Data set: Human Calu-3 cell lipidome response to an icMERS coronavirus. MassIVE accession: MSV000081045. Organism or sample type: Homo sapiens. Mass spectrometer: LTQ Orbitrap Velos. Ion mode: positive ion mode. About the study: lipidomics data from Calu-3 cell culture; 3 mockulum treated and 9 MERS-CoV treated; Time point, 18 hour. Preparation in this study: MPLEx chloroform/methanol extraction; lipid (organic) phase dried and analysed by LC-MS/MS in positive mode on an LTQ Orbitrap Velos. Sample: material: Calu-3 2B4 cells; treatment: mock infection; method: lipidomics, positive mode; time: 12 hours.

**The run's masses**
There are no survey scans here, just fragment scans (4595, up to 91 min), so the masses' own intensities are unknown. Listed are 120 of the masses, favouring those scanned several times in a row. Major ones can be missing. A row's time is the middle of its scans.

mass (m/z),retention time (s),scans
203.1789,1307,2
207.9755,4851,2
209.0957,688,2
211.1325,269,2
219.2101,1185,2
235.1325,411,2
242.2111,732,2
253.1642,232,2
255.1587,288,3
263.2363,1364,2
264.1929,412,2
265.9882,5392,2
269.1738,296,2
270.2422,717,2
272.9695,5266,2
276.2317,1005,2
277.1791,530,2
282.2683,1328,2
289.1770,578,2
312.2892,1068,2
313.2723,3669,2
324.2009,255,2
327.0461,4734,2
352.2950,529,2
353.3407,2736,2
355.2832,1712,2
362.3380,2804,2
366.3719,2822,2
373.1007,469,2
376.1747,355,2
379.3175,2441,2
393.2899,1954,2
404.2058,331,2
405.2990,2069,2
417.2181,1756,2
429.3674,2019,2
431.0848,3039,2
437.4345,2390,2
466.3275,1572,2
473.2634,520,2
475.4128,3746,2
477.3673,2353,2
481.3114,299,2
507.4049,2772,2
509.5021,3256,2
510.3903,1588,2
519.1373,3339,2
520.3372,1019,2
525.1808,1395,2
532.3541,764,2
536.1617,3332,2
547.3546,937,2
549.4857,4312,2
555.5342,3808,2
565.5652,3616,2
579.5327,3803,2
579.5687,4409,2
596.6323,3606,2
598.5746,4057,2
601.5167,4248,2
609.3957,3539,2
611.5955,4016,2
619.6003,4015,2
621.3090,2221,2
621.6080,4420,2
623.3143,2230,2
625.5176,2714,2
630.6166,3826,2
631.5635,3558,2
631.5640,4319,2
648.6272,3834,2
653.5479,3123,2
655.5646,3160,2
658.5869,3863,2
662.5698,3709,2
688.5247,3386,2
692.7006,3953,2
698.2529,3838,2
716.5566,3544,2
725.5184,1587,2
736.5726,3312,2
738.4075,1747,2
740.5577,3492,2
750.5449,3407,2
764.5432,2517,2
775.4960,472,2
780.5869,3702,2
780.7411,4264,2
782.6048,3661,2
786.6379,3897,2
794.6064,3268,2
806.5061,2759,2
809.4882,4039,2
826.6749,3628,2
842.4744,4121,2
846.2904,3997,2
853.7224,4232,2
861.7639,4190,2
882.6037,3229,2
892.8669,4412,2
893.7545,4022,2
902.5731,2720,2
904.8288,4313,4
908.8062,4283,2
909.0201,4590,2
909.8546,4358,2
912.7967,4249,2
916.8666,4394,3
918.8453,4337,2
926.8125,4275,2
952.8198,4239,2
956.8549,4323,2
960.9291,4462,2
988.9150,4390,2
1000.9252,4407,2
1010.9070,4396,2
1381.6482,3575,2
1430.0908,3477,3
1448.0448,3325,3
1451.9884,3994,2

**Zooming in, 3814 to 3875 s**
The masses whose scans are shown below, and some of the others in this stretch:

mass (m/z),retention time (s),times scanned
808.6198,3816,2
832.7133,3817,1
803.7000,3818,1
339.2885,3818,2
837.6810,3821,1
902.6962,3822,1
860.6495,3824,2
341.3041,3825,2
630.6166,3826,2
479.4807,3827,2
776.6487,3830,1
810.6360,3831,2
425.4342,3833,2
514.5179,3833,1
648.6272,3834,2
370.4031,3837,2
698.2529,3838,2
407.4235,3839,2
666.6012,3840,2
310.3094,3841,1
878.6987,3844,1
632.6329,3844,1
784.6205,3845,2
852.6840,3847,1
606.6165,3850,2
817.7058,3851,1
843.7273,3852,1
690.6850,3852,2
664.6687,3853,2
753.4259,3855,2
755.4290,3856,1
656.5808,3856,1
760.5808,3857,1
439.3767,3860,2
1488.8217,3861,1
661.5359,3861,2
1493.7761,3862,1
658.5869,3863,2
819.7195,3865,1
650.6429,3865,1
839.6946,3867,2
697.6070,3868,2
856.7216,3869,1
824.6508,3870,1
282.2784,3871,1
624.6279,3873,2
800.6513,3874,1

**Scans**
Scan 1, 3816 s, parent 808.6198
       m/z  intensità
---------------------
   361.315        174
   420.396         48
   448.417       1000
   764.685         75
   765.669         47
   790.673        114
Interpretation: The ion is C47H87NO7P+. Class: Glycerophospholipids. This scan alone may not settle the call.
Peak formulas, by exact mass: 448.417: C29H54NO2+

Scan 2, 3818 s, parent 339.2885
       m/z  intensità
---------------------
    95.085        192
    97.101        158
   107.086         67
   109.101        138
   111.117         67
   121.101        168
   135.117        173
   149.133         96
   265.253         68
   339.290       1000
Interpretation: Likely formula C21H40O4 ([M+H-H2O]+, ion C21H39O3+).
Peak formulas, by exact mass: 339.290: precursor; 265.253: C18H33O+ (C3H6O2 lost); 149.133: C11H17+; 135.117: C10H15+; 121.101: C9H13+; 111.117: C8H15+; 109.101: C8H13+; 107.086: C8H11+; 97.101: C7H13+; 95.085: C7H11+

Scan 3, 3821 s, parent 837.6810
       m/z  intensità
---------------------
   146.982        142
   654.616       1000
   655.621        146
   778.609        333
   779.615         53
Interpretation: Likely formula C47H95N2O6P ([M+Na]+, ion C47H95N2NaO6P+). Class: Sphingolipids.
Peak formulas, by exact mass: 778.609: C44H86NNaO6P+ (C3H9N lost); 654.616: C42H81NNaO2+; 146.982: C2H5NaO4P+

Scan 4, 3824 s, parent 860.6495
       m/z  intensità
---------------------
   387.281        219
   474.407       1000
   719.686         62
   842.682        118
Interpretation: The ion is C51H91NO7P+. This scan alone may not settle the call.
Peak formulas, by exact mass: 474.407: C27H57NO3P+

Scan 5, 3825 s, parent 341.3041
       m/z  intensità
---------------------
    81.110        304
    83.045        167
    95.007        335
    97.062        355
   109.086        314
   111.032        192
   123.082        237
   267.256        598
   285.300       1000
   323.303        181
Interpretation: The ion is C21H41O3+. This scan alone may not settle the call. Some main peaks are unassigned, so the spectrum may be mixed.

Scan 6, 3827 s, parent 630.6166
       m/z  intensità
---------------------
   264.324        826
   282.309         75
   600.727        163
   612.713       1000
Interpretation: The ion is C42H80NO2+. This scan alone may not settle the call. Some main peaks are unassigned, so the spectrum may be mixed.

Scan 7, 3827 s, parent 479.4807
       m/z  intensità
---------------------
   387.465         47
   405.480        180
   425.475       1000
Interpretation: Ion formula probably C32H63O2+. This scan alone may not settle the call.

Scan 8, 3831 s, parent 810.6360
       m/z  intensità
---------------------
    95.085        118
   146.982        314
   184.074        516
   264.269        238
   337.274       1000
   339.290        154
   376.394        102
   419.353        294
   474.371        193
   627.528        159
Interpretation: Ion formula probably C47H89NO7P+.
Peak formulas, by exact mass: 474.371: C26H53NO4P+; 419.353: C27H47O3+; 376.394: C26H50N+; 339.290: C21H39O3+; 337.274: C21H37O3+; 264.269: C18H34N+; 184.074: C5H15NO4P+; 95.085: C7H11+

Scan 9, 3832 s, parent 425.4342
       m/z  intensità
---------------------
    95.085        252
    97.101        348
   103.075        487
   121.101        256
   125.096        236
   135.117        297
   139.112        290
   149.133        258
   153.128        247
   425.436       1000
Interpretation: Tentatively methyl heptacosanoate, CCCCCCCCCCCCCCCCCCCCCCCCCCC(=O)OC or a related isomer (C28H56O2, [M+H]+).
Peak formulas, by exact mass: 425.436: precursor; 153.128: C10H17O+; 149.133: C11H17+; 139.112: C9H15O+; 135.117: C10H15+; 125.096: C8H13O+; 121.101: C9H13+; 103.075: C5H11O2+; 97.101: C7H13+; 95.085: C7H11+
Structure candidates for C28H56O2 [M+H]+, most likely first: methyl heptacosanoate, CCCCCCCCCCCCCCCCCCCCCCCCCCC(=O)OC (27%); ethyl hexacosanoate, CCCCCCCCCCCCCCCCCCCCCCCCCC(=O)OCC (4%); octacosanoate, CCCCCCCCCCCCCCCCCCCCCCCCCCCC(=O)O (3%); other (66%)

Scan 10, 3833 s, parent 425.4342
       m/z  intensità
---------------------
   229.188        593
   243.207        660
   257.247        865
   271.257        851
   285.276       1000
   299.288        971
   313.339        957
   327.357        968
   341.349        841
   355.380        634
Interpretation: Ion formula probably C28H57O2+. Some main peaks are unassigned, so the spectrum may be mixed.

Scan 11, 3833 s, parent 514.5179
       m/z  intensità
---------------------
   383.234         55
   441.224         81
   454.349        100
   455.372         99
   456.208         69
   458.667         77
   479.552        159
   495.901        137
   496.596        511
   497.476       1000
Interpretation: Ion formula probably C32H68NO3+. This scan alone may not settle the call.

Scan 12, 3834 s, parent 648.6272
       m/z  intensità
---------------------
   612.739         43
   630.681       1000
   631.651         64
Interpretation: The ion is C42H82NO3+. This scan alone may not settle the call. Some main peaks are unassigned, so the spectrum may be mixed.

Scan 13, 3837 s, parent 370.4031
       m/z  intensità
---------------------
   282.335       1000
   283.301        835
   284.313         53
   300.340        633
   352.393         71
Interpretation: The ion is C24H52NO+. This scan alone may not settle the call.

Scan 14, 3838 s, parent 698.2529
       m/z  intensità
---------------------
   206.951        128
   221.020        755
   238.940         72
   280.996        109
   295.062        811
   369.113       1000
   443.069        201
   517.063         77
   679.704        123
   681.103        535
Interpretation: Likely siloxane background ion. This scan alone may not settle the call.

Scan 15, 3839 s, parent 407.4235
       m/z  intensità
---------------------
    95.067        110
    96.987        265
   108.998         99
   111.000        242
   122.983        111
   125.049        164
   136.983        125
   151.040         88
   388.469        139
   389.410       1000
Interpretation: The ion is C28H55O+. This scan alone may not settle the call.

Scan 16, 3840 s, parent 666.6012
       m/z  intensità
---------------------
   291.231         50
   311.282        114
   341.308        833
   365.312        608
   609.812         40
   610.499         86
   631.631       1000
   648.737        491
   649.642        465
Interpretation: Ion formula probably C41H80NO5+. Some main peaks are unassigned, so the spectrum may be mixed.

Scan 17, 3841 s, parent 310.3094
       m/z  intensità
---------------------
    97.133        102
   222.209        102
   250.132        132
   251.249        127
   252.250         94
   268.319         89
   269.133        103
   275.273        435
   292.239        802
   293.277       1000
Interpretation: Ion formula probably C20H40NO+.

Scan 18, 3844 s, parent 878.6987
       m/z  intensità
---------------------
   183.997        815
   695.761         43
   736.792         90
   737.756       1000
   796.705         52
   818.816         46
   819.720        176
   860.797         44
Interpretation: Ion formula probably C52H97NO7P+. Another ion of the same compound would help confirm this. Some main peaks are unassigned, so the spectrum may be mixed.

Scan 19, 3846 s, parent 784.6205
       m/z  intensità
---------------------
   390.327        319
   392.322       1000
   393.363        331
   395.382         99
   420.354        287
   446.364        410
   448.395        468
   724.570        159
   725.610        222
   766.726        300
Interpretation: Ion formula probably C45H87NO7P+.
Peak formulas, by exact mass: 446.364: C28H48NO3+

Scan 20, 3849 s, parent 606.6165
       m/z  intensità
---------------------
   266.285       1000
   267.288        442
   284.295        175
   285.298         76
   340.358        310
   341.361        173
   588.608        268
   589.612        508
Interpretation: Likely formula C40H79NO2 ([M+H]+, ion C40H80NO2+).
Peak formulas, by exact mass: 588.608: C40H78NO+ (H2O lost); 340.358: C22H46NO+; 284.295: C18H38NO+; 266.285: C18H36N+

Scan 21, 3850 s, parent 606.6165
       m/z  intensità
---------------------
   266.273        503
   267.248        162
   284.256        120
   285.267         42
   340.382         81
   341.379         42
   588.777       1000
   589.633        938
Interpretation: The ion is C40H80NO2+. This scan alone may not settle the call. Some main peaks are unassigned, so the spectrum may be mixed.

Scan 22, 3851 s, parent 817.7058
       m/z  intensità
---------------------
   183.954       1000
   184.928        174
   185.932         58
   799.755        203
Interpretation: Ion formula probably C47H96N2O6P+. The selected precursor is its M+2 isotope peak.

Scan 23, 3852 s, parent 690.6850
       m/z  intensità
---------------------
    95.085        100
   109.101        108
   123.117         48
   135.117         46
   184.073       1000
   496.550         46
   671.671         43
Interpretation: Small ions: 109.101 C8H13+, 95.085 C7H11+.

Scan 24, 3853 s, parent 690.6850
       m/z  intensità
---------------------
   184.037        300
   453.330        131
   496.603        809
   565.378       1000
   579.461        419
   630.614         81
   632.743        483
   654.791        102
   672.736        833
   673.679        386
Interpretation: Likely inorganic or metal-containing ion.

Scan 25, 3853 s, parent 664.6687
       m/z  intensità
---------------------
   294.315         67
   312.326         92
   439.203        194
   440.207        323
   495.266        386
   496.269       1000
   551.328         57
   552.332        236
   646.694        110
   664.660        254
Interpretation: Likely inorganic or metal-containing ion. This scan alone may not settle the call.

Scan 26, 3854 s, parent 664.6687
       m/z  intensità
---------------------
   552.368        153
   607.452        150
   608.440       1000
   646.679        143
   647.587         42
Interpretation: Likely inorganic or metal-containing ion. This scan alone may not settle the call.

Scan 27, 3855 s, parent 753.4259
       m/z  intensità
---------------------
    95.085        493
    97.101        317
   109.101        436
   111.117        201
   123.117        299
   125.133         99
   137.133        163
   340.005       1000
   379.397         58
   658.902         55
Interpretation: Small ions: 137.133 C10H17+, 125.133 C9H17+, 123.117 C9H15+, 111.117 C8H15+, 109.101 C8H13+, 97.101 C7H13+, 95.085 C7H11+.

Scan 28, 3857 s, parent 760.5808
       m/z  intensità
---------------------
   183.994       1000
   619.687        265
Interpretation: A weak lead: PC 34:1, C42H82NO8P, [M+H]+. This scan alone may not settle the call.

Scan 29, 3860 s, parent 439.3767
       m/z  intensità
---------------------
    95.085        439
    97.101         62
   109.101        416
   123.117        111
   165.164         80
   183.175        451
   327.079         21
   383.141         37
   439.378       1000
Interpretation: Ion formula probably C27H51O4+. Class: Glycerolipids.
Peak formulas, by exact mass: 439.378: precursor; 183.175: C12H23O+; 165.164: C12H21+; 123.117: C9H15+; 109.101: C8H13+; 97.101: C7H13+; 95.085: C7H11+

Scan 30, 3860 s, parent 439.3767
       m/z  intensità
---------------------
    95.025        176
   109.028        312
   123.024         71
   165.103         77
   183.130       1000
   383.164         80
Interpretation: Ion formula probably C27H51O4+. This scan alone may not settle the call.

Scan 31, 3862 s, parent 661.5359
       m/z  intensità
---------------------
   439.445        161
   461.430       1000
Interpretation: The ion is C39H74NaO6+. This scan alone may not settle the call.

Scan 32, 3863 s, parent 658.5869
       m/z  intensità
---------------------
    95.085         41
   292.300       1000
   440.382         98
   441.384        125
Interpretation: Ranked ion formulas (unconfirmed): C41H76N3O3+, score 0.38.

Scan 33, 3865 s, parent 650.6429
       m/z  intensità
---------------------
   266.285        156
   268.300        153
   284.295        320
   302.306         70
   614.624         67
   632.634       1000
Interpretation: A weak lead: Cer 42:1;O2, C42H83NO3, [M+H]+.
Peak formulas, by exact mass: 632.634: C42H82NO2+ (H2O lost); 614.624: C42H80NO+ (2 H2O lost); 302.306: C18H40NO2+; 284.295: C18H38NO+; 268.300: C18H38N+; 266.285: C18H36N+

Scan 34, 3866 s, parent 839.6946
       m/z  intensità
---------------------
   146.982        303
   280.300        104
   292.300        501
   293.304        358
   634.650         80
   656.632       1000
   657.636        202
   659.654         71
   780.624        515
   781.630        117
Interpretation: A weak lead: SM 42:0;O2, C47H97N2O6P, [M+Na]+.
Peak formulas, by exact mass: 780.624: C44H88NNaO6P+ (C3H9N lost); 634.650: C42H84NO2+; 292.300: C20H38N+; 280.300: C19H38N+; 146.982: C2H5NaO4P+

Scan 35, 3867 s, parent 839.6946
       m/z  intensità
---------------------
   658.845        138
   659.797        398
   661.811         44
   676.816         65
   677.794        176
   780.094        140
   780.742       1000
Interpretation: Ion formula probably C47H97N2NaO6P+. This scan alone may not settle the call. Some main peaks are unassigned, so the spectrum may be mixed.

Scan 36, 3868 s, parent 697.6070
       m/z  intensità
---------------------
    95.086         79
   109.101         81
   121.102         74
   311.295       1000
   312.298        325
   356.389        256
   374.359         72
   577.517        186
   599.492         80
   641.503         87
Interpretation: Small ions: 121.102 C9H13+, 109.101 C8H13+, 95.086 C7H11+.

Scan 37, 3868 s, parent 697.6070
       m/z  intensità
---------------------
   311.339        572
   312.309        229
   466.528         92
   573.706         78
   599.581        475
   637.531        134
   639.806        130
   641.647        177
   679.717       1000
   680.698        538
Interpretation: Likely inorganic or metal-containing ion.

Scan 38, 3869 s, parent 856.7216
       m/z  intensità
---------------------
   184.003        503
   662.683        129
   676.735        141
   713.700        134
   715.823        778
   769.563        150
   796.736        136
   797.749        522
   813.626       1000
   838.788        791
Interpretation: Ion formula probably C50H98NO9+. This scan alone may not settle the call. Some main peaks are unassigned, so the spectrum may be mixed.

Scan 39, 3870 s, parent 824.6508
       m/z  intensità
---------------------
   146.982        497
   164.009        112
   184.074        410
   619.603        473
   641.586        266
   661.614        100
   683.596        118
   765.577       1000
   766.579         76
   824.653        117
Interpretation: A weak lead: PC O-38:1, C46H92NO7P, [M+Na]+.
Peak formulas, by exact mass: 824.653: precursor; 765.577: C43H83NaO7P+ (C3H9N lost); 164.009: C2H8NNaO4P+; 146.982: C2H5NaO4P+

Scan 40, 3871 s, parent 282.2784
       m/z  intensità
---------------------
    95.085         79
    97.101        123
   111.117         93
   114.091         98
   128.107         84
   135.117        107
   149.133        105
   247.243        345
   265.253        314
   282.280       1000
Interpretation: A weak lead: FA 18:1 amide, C18H35NO, [M+H]+.
Peak formulas, by exact mass: 282.280: precursor; 265.253: C18H33O+ (NH3 lost); 247.243: C18H31+ (H2O + NH3 lost); 149.133: C11H17+; 135.117: C10H15+; 128.107: C7H14NO+; 114.091: C6H12NO+; 111.117: C8H15+; 97.101: C7H13+; 95.085: C7H11+

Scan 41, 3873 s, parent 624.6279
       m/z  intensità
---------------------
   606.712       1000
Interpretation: The ion is C40H82NO3+. This scan alone may not settle the call. Some main peaks are unassigned, so the spectrum may be mixed.

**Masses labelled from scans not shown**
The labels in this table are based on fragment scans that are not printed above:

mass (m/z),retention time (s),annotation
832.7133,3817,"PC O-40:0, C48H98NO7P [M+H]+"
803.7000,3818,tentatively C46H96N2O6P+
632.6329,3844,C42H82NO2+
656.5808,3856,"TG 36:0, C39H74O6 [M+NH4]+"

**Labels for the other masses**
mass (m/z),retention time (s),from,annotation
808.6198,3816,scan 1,probably C47H87NO7P+
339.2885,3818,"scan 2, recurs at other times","probably C21H40O4 [M+H-H2O]+ (perhaps background, or a peak's tail)"
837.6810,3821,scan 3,probably C47H95N2O6P [M+Na]+
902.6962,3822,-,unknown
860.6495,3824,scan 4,probably C51H91NO7P+
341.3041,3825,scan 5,probably C21H41O3+ (the spectrum may be mixed)
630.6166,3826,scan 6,probably C42H80NO2+ (the spectrum may be mixed)
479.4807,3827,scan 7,tentatively C32H63O2+
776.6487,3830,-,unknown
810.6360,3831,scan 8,tentatively C47H89NO7P+
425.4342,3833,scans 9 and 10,"tentatively methyl heptacosanoate or an isomer, C28H56O2 [M+H]+"
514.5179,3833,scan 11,tentatively C32H68NO3+
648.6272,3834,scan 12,probably C42H82NO3+ (the spectrum may be mixed)
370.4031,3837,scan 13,probably C24H52NO+
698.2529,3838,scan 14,probably a siloxane background ion
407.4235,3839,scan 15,probably C28H55O+
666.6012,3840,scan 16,tentatively C41H80NO5+ (the spectrum may be mixed)
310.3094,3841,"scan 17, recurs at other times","tentatively C20H40NO+ (perhaps background, or a peak's tail)"
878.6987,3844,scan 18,tentatively C52H97NO7P+ (the spectrum may be mixed)
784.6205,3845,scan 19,tentatively C45H87NO7P+
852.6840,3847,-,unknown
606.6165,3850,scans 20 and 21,probably C40H79NO2 [M+H]+
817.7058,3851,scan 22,perhaps an isotope peak of C47H96N2O6P+
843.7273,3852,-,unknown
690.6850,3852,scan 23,unknown
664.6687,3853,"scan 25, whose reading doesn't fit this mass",unknown
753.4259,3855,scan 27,unknown
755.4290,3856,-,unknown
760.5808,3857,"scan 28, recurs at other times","tentatively PC 34:1, C42H82NO8P [M+H]+ (perhaps background, or a peak's tail)"
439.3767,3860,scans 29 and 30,tentatively C27H51O4+
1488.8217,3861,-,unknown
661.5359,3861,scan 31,probably C39H74NaO6+
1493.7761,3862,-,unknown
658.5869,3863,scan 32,unknown
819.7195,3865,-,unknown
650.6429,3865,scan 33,"tentatively Cer 42:1;O2, C42H83NO3 [M+H]+"
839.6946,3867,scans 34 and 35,"tentatively SM 42:0;O2, C47H97N2O6P [M+Na]+"
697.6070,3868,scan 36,unknown
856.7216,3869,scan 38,tentatively C50H98NO9+ (the spectrum may be mixed)
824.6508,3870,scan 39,"tentatively PC O-38:1, C46H92NO7P [M+Na]+"
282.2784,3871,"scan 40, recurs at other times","tentatively FA 18:1 amide, C18H35NO [M+H]+, usually a lab contaminant (perhaps background, or a peak's tail)"
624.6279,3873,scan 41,probably C40H82NO3+ (the spectrum may be mixed)
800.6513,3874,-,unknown